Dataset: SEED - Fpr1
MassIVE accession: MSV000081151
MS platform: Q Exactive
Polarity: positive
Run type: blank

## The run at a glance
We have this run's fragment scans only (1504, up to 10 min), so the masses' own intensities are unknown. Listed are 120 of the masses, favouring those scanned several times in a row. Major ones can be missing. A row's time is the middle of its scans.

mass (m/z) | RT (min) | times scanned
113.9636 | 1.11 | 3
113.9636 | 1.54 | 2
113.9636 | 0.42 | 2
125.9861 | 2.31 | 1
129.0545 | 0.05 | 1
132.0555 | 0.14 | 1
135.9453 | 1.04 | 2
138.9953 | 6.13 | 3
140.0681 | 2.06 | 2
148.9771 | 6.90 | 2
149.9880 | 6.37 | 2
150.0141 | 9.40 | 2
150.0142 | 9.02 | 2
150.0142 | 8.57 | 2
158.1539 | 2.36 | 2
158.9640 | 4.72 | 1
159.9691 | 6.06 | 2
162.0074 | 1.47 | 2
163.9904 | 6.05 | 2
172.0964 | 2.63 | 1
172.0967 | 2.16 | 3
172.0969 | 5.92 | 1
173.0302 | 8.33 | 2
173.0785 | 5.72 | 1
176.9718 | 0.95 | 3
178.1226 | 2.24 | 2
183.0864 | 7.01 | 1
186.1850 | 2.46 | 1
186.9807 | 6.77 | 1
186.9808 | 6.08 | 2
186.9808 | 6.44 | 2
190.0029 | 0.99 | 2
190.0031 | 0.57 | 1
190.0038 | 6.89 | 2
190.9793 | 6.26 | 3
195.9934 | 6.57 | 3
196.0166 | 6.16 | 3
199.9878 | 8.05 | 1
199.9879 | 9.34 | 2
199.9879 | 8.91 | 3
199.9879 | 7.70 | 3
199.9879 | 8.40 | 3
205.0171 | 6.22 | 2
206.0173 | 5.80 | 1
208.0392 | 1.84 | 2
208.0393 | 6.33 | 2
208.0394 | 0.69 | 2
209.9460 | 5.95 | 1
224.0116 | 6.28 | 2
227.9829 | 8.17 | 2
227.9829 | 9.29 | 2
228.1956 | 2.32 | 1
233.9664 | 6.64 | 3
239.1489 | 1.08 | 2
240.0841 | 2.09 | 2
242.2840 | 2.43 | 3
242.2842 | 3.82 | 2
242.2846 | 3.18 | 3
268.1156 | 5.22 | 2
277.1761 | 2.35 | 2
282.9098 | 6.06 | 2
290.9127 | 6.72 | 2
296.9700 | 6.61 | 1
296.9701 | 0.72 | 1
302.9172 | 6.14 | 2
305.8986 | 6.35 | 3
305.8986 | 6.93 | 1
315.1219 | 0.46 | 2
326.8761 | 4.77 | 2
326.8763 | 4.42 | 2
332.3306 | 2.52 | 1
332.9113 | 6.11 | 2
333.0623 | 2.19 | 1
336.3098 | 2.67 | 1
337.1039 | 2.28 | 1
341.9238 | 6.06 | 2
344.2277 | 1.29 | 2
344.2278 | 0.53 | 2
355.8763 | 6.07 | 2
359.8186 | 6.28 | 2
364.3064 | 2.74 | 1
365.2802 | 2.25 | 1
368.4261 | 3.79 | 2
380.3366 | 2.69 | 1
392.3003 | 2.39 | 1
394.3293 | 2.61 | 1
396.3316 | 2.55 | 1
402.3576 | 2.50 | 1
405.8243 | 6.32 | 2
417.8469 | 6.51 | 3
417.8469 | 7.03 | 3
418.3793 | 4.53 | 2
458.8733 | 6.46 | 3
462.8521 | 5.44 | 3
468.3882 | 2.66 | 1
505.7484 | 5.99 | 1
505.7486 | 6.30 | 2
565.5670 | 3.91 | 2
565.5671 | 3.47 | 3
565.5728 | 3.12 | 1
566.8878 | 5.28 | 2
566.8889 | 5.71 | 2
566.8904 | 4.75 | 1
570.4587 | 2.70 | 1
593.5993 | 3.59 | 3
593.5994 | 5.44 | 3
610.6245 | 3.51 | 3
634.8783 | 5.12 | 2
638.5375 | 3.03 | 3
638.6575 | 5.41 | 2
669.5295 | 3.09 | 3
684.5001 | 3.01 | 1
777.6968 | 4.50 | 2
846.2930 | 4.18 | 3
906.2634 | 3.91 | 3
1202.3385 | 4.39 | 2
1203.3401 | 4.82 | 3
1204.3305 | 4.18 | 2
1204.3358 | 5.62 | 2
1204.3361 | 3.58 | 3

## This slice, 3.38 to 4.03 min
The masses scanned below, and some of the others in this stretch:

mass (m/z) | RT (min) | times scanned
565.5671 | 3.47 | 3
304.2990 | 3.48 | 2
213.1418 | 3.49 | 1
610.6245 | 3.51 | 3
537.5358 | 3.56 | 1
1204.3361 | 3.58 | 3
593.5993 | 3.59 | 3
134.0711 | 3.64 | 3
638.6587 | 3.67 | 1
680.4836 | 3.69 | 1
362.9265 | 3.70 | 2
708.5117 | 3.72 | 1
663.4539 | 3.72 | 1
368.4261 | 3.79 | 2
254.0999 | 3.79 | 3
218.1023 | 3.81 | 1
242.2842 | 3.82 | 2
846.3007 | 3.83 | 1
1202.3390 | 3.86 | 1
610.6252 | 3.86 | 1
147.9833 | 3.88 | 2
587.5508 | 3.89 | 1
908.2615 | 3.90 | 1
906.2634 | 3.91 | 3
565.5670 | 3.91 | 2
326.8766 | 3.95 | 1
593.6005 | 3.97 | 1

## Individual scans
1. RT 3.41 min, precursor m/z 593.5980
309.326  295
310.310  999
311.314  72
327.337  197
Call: [M+H]+ of C38H76N2O2; probably CCCCCCCCCCCCCCCCCC(=O)NCCNC(=O)CCCCCCCCCCCCCCCCC or a near isomer. Likely class: Fatty Acyls.

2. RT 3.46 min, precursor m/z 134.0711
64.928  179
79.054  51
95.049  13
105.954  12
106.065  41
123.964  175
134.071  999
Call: The ion is C7H8N3+.

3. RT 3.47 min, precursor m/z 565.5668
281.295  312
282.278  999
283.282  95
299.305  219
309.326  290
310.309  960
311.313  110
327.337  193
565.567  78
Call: Ion C36H73N2O2+, likely [M+H]+ of C36H72N2O2; structure open.
Ranked candidates for C36H72N2O2 [M+H]+:
- N-[2-(hexadecanoylamino)ethyl]octadecanamide, CCCCCCCCCCCCCCCCCC(=O)NCCNC(=O)CCCCCCCCCCCCCCC: 0.54
- something else: 0.46

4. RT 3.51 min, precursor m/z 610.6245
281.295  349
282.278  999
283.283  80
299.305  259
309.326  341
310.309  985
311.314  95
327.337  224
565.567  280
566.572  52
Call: Comes out with scan 1, and together they fit one molecule, C38H76N2O2, as [M+H]+ there and [M+NH4]+ here. That would make the ion C38H80N3O2+.

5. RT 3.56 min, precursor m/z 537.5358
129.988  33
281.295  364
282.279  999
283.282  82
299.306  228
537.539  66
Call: Tentatively N-[2-(hexadecanoylamino)ethyl]hexadecanamide, CCCCCCCCCCCCCCCC(=O)NCCNC(=O)CCCCCCCCCCCCCCC or a related isomer (C34H68N2O2, [M+H]+). Likely class: Fatty Acyls.
Ranked candidates for C34H68N2O2 [M+H]+:
- N-[2-(hexadecanoylamino)ethyl]hexadecanamide, CCCCCCCCCCCCCCCC(=O)NCCNC(=O)CCCCCCCCCCCCCCC: 0.39
- something else: 0.61

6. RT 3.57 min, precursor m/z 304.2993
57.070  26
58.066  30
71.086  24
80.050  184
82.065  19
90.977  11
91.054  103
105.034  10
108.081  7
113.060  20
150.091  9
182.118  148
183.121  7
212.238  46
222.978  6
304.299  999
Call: Tentatively Benzododecinium, CCCCCCCCCCCC[N+](C)(C)Cc1ccccc1 or a related isomer (C21H38N, [M]+).
Ranked candidates for C21H38N [M]+:
- Benzododecinium, CCCCCCCCCCCC[N+](C)(C)Cc1ccccc1: 0.49
- Cetylpyridinium, CCCCCCCCCCCCCCCC[n+]1ccccc1: 0.10
- something else: 0.41

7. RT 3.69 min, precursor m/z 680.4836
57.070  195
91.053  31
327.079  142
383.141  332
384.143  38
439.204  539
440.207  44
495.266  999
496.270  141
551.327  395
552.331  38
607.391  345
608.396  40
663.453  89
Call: Likely Tris(2,4-di-tert-butylphenyl)phosphate, CC(C)(C)c1ccc(OP(=O)(Oc2ccc(C(C)(C)C)cc2C(C)(C)C)Oc2ccc(C(C)(C)C)cc2C(C)(C)C)c(C(C)(C)C)c1 (C42H63O4P, [M+NH4]+).
Ranked candidates for C42H63O4P [M+NH4]+:
- Tris(2,4-di-tert-butylphenyl)phosphate, CC(C)(C)c1ccc(OP(=O)(Oc2ccc(C(C)(C)C)cc2C(C)(C)C)Oc2ccc(C(C)(C)C)cc2C(C)(C)C)c(C(C)(C)C)c1: 0.85
- something else: 0.15

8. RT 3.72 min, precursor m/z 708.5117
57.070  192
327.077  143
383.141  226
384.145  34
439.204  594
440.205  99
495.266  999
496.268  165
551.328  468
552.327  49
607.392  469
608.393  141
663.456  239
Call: Mass differences fit C2H7N to 663.456. No formula scored well. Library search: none.

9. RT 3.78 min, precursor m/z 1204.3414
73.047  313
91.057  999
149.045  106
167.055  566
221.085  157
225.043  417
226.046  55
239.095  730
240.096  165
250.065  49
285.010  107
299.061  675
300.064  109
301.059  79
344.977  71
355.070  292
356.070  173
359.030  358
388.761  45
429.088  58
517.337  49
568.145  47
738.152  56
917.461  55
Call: Reads as siloxane background ion.

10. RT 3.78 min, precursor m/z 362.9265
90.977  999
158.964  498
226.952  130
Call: Reads as salt cluster ion.

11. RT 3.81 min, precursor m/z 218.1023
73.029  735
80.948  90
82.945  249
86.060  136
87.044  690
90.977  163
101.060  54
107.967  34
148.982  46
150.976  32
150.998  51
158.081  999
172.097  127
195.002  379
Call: Mass differences fit CH2O2 to 172.097, C2H4O2 to 158.081, C5H8O4 to 86.060. Ion C9H16NO5+, likely [M+H]+ of C9H15NO5; structure open.

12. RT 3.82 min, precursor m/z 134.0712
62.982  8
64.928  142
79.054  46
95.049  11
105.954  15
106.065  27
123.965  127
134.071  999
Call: The ion is C7H8N3+.

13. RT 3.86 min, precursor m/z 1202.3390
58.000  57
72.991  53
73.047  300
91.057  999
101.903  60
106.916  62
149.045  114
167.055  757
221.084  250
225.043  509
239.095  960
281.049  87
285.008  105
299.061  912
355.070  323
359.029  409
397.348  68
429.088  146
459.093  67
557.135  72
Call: Reads as siloxane background ion.

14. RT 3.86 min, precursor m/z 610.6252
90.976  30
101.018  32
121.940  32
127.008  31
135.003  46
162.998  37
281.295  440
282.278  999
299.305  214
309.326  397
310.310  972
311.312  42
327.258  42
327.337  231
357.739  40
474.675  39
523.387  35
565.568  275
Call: Mass differences fit C2H7N to 565.568. Candidate ion formulas, none certain: C38H80N3O2+ 0.33. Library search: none.

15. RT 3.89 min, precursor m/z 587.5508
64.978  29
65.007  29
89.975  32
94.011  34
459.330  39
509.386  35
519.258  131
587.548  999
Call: The ion is C36H72N2NaO2+. This ion alone may not settle the call.

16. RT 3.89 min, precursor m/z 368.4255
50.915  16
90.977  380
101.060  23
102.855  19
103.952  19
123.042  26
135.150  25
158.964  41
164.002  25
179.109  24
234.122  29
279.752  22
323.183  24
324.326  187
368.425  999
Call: Tentative composition C25H54N+.

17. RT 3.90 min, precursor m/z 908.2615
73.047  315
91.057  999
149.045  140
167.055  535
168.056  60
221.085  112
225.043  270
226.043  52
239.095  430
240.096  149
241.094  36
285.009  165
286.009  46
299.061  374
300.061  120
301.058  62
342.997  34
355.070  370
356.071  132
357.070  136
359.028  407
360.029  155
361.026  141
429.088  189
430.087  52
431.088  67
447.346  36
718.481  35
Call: Reads as siloxane background ion.

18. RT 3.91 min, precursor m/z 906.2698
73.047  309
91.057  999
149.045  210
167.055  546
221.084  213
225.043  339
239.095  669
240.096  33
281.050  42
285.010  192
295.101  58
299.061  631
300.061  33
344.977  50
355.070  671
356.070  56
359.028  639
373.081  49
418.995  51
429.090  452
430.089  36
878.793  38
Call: Reads as siloxane background ion.

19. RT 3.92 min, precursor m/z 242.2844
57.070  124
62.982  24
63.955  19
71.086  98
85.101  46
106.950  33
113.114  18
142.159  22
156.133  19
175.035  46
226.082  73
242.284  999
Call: Tentative composition C16H36N+. This spectrum alone may not be enough to confirm it.

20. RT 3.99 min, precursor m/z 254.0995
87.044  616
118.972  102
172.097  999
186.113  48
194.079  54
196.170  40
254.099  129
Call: Tentatively 2-[acetyl(2-acetyloxyethyl)amino]ethyl acetate, CC(=O)OCCN(CCOC(C)=O)C(C)=O (C10H17NO5, [M+Na]+).
Ranked candidates for C10H17NO5 [M+Na]+:
- 2-[acetyl(2-acetyloxyethyl)amino]ethyl acetate, CC(=O)OCCN(CCOC(C)=O)C(C)=O: 0.65
- something else: 0.35

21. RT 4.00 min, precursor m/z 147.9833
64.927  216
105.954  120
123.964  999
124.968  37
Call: Reads as inorganic or metal-containing ion.

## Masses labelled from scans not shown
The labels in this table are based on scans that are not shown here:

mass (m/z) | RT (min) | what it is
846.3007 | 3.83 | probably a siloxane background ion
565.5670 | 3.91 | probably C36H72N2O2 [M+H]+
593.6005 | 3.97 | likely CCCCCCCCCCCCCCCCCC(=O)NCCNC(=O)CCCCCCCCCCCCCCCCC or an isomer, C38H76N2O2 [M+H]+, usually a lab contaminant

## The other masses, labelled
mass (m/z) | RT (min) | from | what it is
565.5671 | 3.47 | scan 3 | probably C36H72N2O2 [M+H]+
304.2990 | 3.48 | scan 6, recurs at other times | tentatively Benzododecinium or an isomer, C21H38N [M]+, usually a lab contaminant (perhaps background, or a peak's tail)
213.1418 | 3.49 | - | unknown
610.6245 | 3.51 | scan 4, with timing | probably [M+NH4]+ of the molecule that gives 593.5993 (C38H76N2O2), usually a lab contaminant
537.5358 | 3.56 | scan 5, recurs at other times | tentatively N-[2-(hexadecanoylamino)ethyl]hexadecanamide or an isomer, C34H68N2O2 [M+H]+, usually a lab contaminant (perhaps background, or a peak's tail)
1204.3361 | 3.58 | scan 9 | probably a siloxane background ion
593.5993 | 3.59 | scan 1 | likely CCCCCCCCCCCCCCCCCC(=O)NCCNC(=O)CCCCCCCCCCCCCCCCC or an isomer, C38H76N2O2 [M+H]+, usually a lab contaminant
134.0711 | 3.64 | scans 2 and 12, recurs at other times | probably C7H8N3+ (perhaps background, or a peak's tail)
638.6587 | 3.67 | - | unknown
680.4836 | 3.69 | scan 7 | likely Tris(2,4-di-tert-butylphenyl)phosphate, C42H63O4P [M+NH4]+, usually a lab contaminant
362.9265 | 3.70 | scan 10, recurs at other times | probably a salt cluster ion (perhaps background, or a peak's tail)
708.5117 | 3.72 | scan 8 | unknown
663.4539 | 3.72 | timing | probably [M+H]+ of the molecule that gives 680.4836 (likely Tris(2,4-di-tert-butylphenyl)phosphate), usually a lab contaminant
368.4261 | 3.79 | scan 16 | tentatively C25H54N+
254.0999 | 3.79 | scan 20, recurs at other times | tentatively 2-[acetyl(2-acetyloxyethyl)amino]ethyl acetate, C10H17NO5 [M+Na]+, usually a lab contaminant (perhaps background, or a peak's tail)
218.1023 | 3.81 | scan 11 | probably C9H15NO5 [M+H]+
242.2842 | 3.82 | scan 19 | tentatively C16H36N+
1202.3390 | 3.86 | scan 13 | probably a siloxane background ion
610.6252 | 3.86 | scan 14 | unknown
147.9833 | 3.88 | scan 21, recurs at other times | probably an inorganic or metal-containing ion (perhaps background, or a peak's tail)
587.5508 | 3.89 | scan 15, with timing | probably [M+Na]+ of the molecule that gives 565.5670 (C36H72N2O2)
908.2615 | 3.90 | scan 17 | probably a siloxane background ion
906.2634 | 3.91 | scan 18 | probably a siloxane background ion
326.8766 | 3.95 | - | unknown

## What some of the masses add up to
- At 3.59 min, 2 masses probably come from one molecule, likely CCCCCCCCCCCCCCCCCC(=O)NCCNC(=O)CCCCCCCCCCCCCCCCC or an isomer (C38H76N2O2), usually a lab contaminant: 593.5993 [M+H]+ and 610.6245 [M+NH4]+.
- At 3.69 min, 2 masses probably come from one molecule, likely Tris(2,4-di-tert-butylphenyl)phosphate (C42H63O4P), usually a lab contaminant: 680.4836 [M+NH4]+ and 663.4539 [M+H]+.
- At 3.91 min, 2 masses probably come from one molecule, C36H72N2O2: 565.5670 [M+H]+ and 587.5508 [M+Na]+.